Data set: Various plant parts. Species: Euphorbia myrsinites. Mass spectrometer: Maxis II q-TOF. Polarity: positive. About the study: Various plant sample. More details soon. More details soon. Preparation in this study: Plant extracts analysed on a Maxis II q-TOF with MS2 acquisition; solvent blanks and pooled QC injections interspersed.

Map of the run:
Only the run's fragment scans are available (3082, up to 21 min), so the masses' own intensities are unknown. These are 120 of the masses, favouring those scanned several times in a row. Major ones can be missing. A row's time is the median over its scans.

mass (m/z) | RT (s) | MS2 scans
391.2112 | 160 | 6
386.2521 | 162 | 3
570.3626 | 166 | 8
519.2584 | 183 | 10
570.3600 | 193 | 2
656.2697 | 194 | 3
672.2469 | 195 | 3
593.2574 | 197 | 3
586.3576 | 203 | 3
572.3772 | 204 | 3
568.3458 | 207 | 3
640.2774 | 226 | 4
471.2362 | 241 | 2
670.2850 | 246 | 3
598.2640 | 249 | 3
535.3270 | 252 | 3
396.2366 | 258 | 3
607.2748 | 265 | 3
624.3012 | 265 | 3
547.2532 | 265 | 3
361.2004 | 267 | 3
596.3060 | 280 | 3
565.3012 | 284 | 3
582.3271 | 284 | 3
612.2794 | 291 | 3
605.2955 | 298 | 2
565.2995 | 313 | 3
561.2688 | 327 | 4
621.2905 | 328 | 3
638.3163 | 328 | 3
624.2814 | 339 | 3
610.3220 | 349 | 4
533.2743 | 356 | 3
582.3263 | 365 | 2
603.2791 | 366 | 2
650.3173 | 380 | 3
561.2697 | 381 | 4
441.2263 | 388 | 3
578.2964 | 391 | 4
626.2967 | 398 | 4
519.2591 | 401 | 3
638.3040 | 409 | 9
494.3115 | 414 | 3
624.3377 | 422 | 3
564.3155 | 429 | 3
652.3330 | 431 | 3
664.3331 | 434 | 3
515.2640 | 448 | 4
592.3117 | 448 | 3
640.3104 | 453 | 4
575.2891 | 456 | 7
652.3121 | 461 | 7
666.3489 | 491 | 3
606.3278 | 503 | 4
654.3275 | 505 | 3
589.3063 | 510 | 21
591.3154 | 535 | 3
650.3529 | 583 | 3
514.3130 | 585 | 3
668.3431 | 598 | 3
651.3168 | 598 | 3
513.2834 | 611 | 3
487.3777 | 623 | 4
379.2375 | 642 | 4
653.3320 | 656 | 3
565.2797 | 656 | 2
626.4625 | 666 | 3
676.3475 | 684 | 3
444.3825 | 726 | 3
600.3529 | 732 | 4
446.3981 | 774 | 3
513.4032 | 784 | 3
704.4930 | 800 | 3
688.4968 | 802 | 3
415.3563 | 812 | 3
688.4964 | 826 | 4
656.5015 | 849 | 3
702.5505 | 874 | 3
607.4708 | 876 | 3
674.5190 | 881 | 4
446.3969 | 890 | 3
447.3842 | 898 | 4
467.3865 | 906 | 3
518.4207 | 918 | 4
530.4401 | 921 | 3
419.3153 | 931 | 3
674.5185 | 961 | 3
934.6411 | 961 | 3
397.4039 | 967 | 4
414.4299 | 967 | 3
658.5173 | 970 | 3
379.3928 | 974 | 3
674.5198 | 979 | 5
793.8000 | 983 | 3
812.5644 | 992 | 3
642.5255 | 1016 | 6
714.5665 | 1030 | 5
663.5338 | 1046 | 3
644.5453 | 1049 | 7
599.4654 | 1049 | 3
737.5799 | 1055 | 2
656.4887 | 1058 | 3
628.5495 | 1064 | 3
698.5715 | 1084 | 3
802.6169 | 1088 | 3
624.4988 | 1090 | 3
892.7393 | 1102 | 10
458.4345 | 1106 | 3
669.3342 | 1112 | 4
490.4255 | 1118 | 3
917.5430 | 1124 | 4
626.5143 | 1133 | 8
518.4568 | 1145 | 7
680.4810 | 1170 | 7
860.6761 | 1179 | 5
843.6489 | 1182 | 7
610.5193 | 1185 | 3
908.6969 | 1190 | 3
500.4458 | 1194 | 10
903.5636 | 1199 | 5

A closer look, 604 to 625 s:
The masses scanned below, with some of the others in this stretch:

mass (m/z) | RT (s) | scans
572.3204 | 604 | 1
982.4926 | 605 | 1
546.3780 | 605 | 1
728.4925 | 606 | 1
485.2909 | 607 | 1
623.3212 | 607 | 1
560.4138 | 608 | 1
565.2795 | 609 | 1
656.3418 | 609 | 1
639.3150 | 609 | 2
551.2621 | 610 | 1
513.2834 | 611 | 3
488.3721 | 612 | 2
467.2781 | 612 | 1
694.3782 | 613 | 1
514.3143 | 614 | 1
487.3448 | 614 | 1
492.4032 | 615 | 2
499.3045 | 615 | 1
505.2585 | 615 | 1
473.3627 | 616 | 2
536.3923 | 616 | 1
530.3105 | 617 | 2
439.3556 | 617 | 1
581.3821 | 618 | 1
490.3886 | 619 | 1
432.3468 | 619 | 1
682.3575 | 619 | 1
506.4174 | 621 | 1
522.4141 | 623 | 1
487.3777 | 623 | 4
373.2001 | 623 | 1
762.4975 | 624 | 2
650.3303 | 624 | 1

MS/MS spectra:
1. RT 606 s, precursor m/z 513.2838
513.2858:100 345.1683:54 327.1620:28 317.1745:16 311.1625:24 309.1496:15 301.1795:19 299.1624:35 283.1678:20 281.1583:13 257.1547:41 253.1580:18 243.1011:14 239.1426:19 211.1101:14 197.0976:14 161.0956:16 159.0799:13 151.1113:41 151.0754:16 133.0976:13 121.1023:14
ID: Small ions: 151.1113 C10H15O+, 151.0754 C9H11O2+.

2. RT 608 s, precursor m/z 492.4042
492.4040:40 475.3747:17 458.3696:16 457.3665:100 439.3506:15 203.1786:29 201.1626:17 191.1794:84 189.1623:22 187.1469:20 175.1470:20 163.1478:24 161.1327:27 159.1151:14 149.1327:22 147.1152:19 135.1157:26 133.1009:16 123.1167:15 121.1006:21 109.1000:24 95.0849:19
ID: The ion is C30H54NO4+.
Peak assignments:
95.0849 = C7H11+
109.1000 = C8H13+
123.1167 = C9H15+
135.1157 = C10H15+
147.1152 = C11H15+
163.1478 = C12H19+
175.1470 = C13H19+
187.1469 = C14H19+
189.1623 = C14H21+
191.1794 = C14H23+
201.1626 = C15H21+
203.1786 = C15H23+
457.3665 = C30H49O3+ (loss of H2O + NH3)
475.3747 = C30H51O4+ (loss of NH3)
492.4040 = C30H54NO4+ (precursor)

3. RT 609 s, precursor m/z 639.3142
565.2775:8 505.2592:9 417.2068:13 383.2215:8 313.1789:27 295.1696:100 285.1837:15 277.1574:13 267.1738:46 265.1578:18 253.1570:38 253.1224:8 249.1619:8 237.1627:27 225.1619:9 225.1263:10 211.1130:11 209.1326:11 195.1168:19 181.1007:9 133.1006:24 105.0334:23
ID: Likely formula C36H46O10 ([M+H]+, ion C36H47O10+).
Peak assignments:
105.0334 = C7H5O+
181.1007 = C14H13+
195.1168 = C15H15+
209.1326 = C16H17+
225.1263 = C16H17O+
225.1619 = C17H21+
237.1627 = C18H21+
249.1619 = C19H21+
253.1224 = C17H17O2+
253.1570 = C18H21O+
265.1578 = C19H21O+
267.1738 = C19H23O+
277.1574 = C20H21O+
285.1837 = C19H25O2+
295.1696 = C20H23O2+
313.1789 = C20H25O3+
383.2215 = C24H31O4+
505.2592 = C31H37O6+
565.2775 = C33H41O8+ (loss of C3H6O2)

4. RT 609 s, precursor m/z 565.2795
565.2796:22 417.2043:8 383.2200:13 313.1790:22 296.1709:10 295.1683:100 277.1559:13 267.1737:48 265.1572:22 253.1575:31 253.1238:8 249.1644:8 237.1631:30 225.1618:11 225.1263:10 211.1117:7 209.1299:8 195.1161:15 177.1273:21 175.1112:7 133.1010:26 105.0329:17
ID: Ion formula probably C33H41O8+.
Peak assignments:
105.0329 = C7H5O+
175.1112 = C12H15O+
177.1273 = C12H17O+
195.1161 = C15H15+
211.1117 = C15H15O+
225.1263 = C16H17O+
225.1618 = C17H21+
237.1631 = C18H21+
253.1575 = C18H21O+
265.1572 = C19H21O+
267.1737 = C19H23O+
277.1559 = C20H21O+
295.1683 = C20H23O2+
313.1790 = C20H25O3+
383.2200 = C24H31O4+
417.2043 = C27H29O4+
565.2796 = C33H41O8+ (precursor)

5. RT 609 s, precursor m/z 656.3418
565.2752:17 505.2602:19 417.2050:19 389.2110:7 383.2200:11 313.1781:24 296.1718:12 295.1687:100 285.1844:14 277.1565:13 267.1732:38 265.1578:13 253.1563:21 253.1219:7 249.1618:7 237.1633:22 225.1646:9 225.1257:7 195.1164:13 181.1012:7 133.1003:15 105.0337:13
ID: Comes out with scan 3, and the two masses fit one molecule, C36H46O10, as [M+H]+ there and [M+NH4]+ here. So this ion is probably C36H50NO10+.
Peak assignments:
105.0337 = C7H5O+
181.1012 = C14H13+
195.1164 = C15H15+
225.1257 = C16H17O+
237.1633 = C18H21+
249.1618 = C19H21+
253.1219 = C17H17O2+
253.1563 = C18H21O+
265.1578 = C19H21O+
267.1732 = C19H23O+
277.1565 = C20H21O+
285.1844 = C19H25O2+
295.1687 = C20H23O2+
313.1781 = C20H25O3+
383.2200 = C24H31O4+
389.2110 = C26H29O3+
417.2050 = C27H29O4+
505.2602 = C34H35NO3+•
565.2752 = C33H41O8+ (loss of C3H9NO2)

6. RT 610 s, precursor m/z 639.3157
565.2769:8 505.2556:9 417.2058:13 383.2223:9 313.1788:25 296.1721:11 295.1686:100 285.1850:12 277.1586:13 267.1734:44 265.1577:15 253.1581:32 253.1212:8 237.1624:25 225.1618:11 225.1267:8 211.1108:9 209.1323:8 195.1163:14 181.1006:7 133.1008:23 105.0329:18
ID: Likely formula C36H46O10 ([M+H]+, ion C36H47O10+).
Peak assignments:
105.0329 = C7H5O+
181.1006 = C14H13+
195.1163 = C15H15+
209.1323 = C16H17+
211.1108 = C15H15O+
225.1267 = C16H17O+
225.1618 = C17H21+
237.1624 = C18H21+
253.1212 = C17H17O2+
253.1581 = C18H21O+
265.1577 = C19H21O+
267.1734 = C19H23O+
277.1586 = C20H21O+
285.1850 = C19H25O2+
295.1686 = C20H23O2+
313.1788 = C20H25O3+
417.2058 = C27H29O4+
505.2556 = C31H37O6+
565.2769 = C33H41O8+ (loss of C3H6O2)

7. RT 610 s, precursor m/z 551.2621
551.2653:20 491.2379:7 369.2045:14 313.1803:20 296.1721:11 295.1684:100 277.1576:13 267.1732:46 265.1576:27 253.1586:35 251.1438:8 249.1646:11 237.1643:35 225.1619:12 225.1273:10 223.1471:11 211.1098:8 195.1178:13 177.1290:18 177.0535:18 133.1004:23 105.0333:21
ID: Ion formula probably C32H39O8+.
Peak assignments:
105.0333 = C7H5O+
177.0535 = C10H9O3+
211.1098 = C15H15O+
223.1471 = C17H19+
225.1273 = C16H17O+
225.1619 = C17H21+
253.1586 = C18H21O+
265.1576 = C19H21O+
267.1732 = C19H23O+
277.1576 = C20H21O+
295.1684 = C20H23O2+
313.1803 = C20H25O3+
369.2045 = C23H29O4+
491.2379 = C30H35O6+ (loss of C2H4O2)
551.2653 = C32H39O8+ (precursor)

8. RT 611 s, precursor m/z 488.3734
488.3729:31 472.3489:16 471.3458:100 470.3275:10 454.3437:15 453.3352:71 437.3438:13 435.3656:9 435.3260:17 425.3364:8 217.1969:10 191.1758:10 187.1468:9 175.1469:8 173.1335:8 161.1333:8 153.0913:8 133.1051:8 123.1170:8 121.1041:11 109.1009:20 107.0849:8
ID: Likely formula C30H46O4 ([M+NH4]+, ion C30H50NO4+).
Peak assignments:
107.0849 = C8H11+
109.1009 = C8H13+
123.1170 = C9H15+
175.1469 = C13H19+
187.1468 = C14H19+
435.3260 = C30H43O2+ (loss of 2 H2O + NH3)
453.3352 = C30H45O3+ (loss of H2O + NH3)
454.3437 = C30H46O3+•
471.3458 = C30H47O4+ (loss of NH3)
488.3729 = C30H50NO4+ (precursor)

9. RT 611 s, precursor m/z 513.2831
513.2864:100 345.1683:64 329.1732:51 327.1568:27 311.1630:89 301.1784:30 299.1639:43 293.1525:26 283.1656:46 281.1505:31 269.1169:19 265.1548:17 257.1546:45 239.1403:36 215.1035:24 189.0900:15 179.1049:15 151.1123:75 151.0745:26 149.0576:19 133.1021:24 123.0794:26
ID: Not annotated.

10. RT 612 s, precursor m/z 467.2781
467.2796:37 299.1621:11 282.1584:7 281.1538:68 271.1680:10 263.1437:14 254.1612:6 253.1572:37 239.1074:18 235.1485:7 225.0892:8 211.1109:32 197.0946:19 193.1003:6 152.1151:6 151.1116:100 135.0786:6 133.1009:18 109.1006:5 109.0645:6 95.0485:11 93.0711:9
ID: Ion formula probably C29H39O5+.
Peak assignments:
95.0485 = C6H7O+
109.0645 = C7H9O+
109.1006 = C8H13+
151.1116 = C10H15O+
193.1003 = C15H13+
197.0946 = C14H13O+
211.1109 = C15H15O+
225.0892 = C15H13O2+
253.1572 = C18H21O+
271.1680 = C18H23O2+
281.1538 = C19H21O2+
299.1621 = C19H23O3+
467.2796 = C29H39O5+ (precursor)

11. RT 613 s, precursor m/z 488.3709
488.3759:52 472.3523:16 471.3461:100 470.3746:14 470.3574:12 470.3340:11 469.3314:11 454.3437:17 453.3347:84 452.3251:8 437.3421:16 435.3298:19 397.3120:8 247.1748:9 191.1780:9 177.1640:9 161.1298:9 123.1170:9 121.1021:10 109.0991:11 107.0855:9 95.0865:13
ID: Precursor loses H2O to 470.3574, H2O + NH3 to 453.3347. Ranked ion formulas (unconfirmed): C30H50NO4+ 0.93. If C30H50NO4+: peaks explained: 471.3461 C30H47O4+, 453.3347 C30H45O3+, 191.1780 C14H23+, 177.1640 C13H21+, 123.1170 C9H15+, 107.0855 C8H11+.

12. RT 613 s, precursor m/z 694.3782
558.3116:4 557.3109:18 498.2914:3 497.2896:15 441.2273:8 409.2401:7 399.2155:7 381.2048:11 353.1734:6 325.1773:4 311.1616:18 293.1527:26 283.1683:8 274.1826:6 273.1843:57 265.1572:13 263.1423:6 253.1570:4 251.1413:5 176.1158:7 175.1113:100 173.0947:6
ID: Ion formula probably C36H56NO12+.
Peak assignments:
173.0947 = C12H13O+
175.1113 = C12H15O+
251.1413 = C18H19O+
263.1423 = C19H19O+
265.1572 = C19H21O+
273.1843 = C18H25O2+
283.1683 = C19H23O2+
293.1527 = C20H21O2+
311.1616 = C20H23O3+
353.1734 = C22H25O4+
381.2048 = C24H29O4+
399.2155 = C24H31O5+
409.2401 = C19H37O9+
441.2273 = C26H33O6+

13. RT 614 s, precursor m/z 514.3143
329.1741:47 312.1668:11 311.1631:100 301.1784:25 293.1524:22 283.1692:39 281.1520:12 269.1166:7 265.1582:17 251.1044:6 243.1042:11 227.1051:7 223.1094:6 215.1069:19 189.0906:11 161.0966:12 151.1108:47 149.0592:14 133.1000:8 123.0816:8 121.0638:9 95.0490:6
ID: Ion formula probably C30H44NO6+.
Peak assignments:
95.0490 = C6H7O+
121.0638 = C8H9O+
149.0592 = C9H9O2+
151.1108 = C10H15O+
189.0906 = C12H13O2+
215.1069 = C14H15O2+
223.1094 = C16H15O+
227.1051 = C15H15O2+
243.1042 = C18H13N+•
251.1044 = C17H15O2+
265.1582 = C19H21O+
269.1166 = C17H17O3+
281.1520 = C19H21O2+
283.1692 = C19H23O2+
293.1524 = C20H21O2+
301.1784 = C19H25O3+
311.1631 = C20H23O3+
329.1741 = C20H25O4+

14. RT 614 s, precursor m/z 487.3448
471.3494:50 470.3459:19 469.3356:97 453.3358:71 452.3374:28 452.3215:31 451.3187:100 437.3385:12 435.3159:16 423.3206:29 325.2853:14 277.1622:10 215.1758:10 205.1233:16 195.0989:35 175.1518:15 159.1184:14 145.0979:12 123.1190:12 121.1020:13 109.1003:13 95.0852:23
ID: Small ions: 109.1003 C8H13+, 95.0852 C7H11+.

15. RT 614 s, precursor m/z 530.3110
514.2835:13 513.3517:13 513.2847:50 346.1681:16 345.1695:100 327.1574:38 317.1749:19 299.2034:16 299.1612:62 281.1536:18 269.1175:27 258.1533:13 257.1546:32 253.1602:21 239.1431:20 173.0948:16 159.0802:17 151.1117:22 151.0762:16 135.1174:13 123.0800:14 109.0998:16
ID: Likely formula C30H40O7 ([M+NH4]+, ion C30H44NO7+). Class: Prenol lipids.
Peak assignments:
109.0998 = C8H13+
123.0800 = C8H11O+
151.1117 = C10H15O+
159.0802 = C11H11O+
173.0948 = C12H13O+
239.1431 = C17H19O+
269.1175 = C17H17O3+
281.1536 = C19H21O2+
299.1612 = C19H23O3+
317.1749 = C19H25O4+
327.1574 = C20H23O4+
345.1695 = C20H25O5+
513.2847 = C30H41O7+ (loss of NH3)

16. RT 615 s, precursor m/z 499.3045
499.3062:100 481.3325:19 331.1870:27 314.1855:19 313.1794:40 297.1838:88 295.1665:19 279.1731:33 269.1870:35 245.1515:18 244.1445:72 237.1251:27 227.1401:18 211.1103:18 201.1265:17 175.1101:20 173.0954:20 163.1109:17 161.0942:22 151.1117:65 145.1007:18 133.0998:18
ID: Ion formula probably C30H43O6+.
Peak assignments:
145.1007 = C11H13+
151.1117 = C10H15O+
163.1109 = C11H15O+
173.0954 = C12H13O+
175.1101 = C12H15O+
201.1265 = C14H17O+
211.1103 = C15H15O+
237.1251 = C17H17O+
244.1445 = C16H20O2+•
245.1515 = C16H21O2+
279.1731 = C20H23O+
295.1665 = C20H23O2+
297.1838 = C20H25O2+
313.1794 = C20H25O3+
331.1870 = C20H27O4+
499.3062 = C30H43O6+ (precursor)

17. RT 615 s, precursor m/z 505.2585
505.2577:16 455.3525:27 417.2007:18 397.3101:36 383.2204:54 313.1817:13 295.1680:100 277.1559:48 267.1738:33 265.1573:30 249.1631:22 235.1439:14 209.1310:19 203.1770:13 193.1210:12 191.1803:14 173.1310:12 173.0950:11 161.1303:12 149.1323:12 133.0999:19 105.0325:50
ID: Ion formula probably C31H37O6+.
Peak assignments:
105.0325 = C7H5O+
173.0950 = C12H13O+
173.1310 = C13H17+
193.1210 = C12H17O2+
209.1310 = C16H17+
249.1631 = C19H21+
265.1573 = C19H21O+
267.1738 = C19H23O+
277.1559 = C20H21O+
295.1680 = C20H23O2+
383.2204 = C24H31O4+
505.2577 = C31H37O6+ (precursor)
Candidates, with the chance of each:
CC1=CC2C3C(C)(C)C3(OC(=O)C(C)C)C(OC(=O)c3ccccc3)C(C)C2(O)C2C=C(C)C(=O)C2=C1 as [M+H]+: 10%
Euphodendriane A, (rel)-, CC1=CC2C(C1=O)C(O)C(C)=CC1C3C(C)(C)C3(OC(=O)C(C)C)C(OC(=O)c3ccccc3)C(C)C21O as [M+H-H2O]+: 4%
something else: 86%

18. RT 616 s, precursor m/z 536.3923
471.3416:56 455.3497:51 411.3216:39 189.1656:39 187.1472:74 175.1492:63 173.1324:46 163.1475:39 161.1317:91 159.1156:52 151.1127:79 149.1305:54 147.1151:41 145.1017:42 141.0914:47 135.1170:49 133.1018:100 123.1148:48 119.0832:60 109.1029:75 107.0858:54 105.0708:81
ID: Ion formula probably C31H54NO6+.

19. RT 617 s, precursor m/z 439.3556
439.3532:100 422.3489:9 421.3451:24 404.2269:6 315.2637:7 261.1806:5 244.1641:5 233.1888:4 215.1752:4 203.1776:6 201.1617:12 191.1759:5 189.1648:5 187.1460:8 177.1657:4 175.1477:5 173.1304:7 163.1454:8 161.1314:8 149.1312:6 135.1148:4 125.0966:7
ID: The ion is C30H47O2+.

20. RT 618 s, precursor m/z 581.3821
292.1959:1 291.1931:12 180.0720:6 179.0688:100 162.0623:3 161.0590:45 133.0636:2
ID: The ion is C36H53O6+. Class: Cinnamic acids and derivatives.
Peak assignments:
161.0590 = C10H9O2+
179.0688 = C10H11O3+
291.1931 = C18H27O3+

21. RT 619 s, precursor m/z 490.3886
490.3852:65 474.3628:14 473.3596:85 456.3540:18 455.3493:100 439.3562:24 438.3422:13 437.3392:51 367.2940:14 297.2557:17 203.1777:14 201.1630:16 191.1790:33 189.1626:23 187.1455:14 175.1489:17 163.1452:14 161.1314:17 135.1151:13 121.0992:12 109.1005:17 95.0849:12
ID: Likely formula C30H48O4 ([M+NH4]+, ion C30H52NO4+).
Peak assignments:
95.0849 = C7H11+
109.1005 = C8H13+
189.1626 = C14H21+
191.1790 = C14H23+
201.1630 = C15H21+
203.1777 = C15H23+
297.2557 = C22H33+
437.3392 = C30H45O2+ (loss of 2 H2O + NH3)
455.3493 = C30H47O3+ (loss of H2O + NH3)
473.3596 = C30H49O4+ (loss of NH3)
490.3852 = C30H52NO4+ (precursor)

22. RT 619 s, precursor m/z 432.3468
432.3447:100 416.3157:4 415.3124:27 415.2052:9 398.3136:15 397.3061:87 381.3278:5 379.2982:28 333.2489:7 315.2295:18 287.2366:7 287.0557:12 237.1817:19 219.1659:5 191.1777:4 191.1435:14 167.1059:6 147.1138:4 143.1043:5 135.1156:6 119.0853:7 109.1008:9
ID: The ion is C27H46NO3+.
Peak assignments:
109.1008 = C8H13+
119.0853 = C9H11+
135.1156 = C10H15+
167.1059 = C10H15O2+
191.1777 = C14H23+
287.2366 = C20H31O+
315.2295 = C21H31O2+
379.2982 = C27H39O+ (loss of 2 H2O + NH3)
397.3061 = C27H41O2+ (loss of H2O + NH3)
398.3136 = C27H42O2+•
432.3447 = C27H46NO3+ (precursor)

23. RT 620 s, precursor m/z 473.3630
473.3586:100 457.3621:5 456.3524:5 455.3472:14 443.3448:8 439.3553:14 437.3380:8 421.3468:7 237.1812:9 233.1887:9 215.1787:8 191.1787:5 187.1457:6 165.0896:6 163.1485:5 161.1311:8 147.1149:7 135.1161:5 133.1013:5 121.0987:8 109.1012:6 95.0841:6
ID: The ion is C30H49O4+. This scan alone may not settle the call.

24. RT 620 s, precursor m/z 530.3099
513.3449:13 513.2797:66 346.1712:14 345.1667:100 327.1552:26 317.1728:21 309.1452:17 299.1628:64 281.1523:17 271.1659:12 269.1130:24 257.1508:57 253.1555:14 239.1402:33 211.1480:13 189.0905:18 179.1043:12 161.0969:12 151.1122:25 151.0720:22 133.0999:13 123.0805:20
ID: Ion formula probably C30H44NO7+. This ion alone may not settle the call.
Peak assignments:
123.0805 = C8H11O+
189.0905 = C12H13O2+
211.1480 = C16H19+
281.1523 = C19H21O2+
299.1628 = C19H23O3+
317.1728 = C19H25O4+
345.1667 = C20H25O5+
513.2797 = C30H41O7+ (loss of NH3)

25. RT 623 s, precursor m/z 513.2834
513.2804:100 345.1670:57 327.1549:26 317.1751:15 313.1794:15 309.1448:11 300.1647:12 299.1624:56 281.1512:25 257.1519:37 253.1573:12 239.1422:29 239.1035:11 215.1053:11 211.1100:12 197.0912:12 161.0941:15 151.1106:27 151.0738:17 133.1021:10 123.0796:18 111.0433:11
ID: Likely formula C30H40O7 ([M+H]+, ion C30H41O7+).
Peak assignments:
111.0433 = C6H7O2+
123.0796 = C8H11O+
151.0738 = C9H11O2+
151.1106 = C10H15O+
211.1100 = C15H15O+
215.1053 = C14H15O2+
239.1422 = C17H19O+
253.1573 = C18H21O+
257.1519 = C17H21O2+
281.1512 = C19H21O2+
299.1624 = C19H23O3+
313.1794 = C20H25O3+
317.1751 = C19H25O4+
345.1670 = C20H25O5+
513.2804 = C30H41O7+ (precursor)

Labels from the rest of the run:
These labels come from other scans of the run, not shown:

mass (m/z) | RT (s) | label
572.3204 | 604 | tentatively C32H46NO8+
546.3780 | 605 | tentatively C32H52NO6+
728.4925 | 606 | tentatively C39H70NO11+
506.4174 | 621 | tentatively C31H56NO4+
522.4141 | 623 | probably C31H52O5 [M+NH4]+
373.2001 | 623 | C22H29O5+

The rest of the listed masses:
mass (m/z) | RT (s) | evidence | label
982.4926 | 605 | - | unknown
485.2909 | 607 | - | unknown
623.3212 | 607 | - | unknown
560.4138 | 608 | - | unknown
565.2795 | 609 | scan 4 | tentatively C33H41O8+
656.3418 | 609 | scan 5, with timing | probably [M+NH4]+ of the molecule that gives 639.3150 (C36H46O10)
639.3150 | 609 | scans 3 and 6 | probably C36H46O10 [M+H]+
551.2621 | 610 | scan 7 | tentatively C32H39O8+
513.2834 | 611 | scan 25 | probably C30H40O7 [M+H]+
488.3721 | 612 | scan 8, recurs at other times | probably C30H46O4 [M+NH4]+ (perhaps background, or a peak's tail)
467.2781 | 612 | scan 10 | tentatively C29H39O5+
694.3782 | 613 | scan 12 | tentatively C36H56NO12+
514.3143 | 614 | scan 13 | tentatively C30H44NO6+
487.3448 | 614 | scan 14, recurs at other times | unknown (perhaps background, or a peak's tail)
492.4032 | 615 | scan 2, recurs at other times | C30H54NO4+ (perhaps background, or a peak's tail)
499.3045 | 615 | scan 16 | tentatively C30H43O6+
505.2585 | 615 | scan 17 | tentatively C31H37O6+
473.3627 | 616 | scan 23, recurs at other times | probably C30H49O4+ (perhaps background, or a peak's tail)
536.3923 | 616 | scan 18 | tentatively C31H54NO6+
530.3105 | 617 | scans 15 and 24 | probably C30H40O7 [M+NH4]+
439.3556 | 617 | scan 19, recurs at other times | probably C30H47O2+ (perhaps background, or a peak's tail)
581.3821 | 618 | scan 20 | C36H53O6+
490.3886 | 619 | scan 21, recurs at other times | probably C30H48O4 [M+NH4]+ (perhaps background, or a peak's tail)
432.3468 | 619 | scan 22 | C27H46NO3+
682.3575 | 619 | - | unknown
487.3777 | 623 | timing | probably [M+H-H2O]+ of the molecule that gives 522.4141 (C31H52O5)
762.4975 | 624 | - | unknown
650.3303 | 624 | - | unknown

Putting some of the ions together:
- At 609 s, 2 masses probably come from one molecule, C36H46O10: 639.3150 [M+H]+ and 656.3418 [M+NH4]+.
- At 623 s, 2 masses probably come from one molecule, C31H52O5: 522.4141 [M+NH4]+ and 487.3777 [M+H-H2O]+.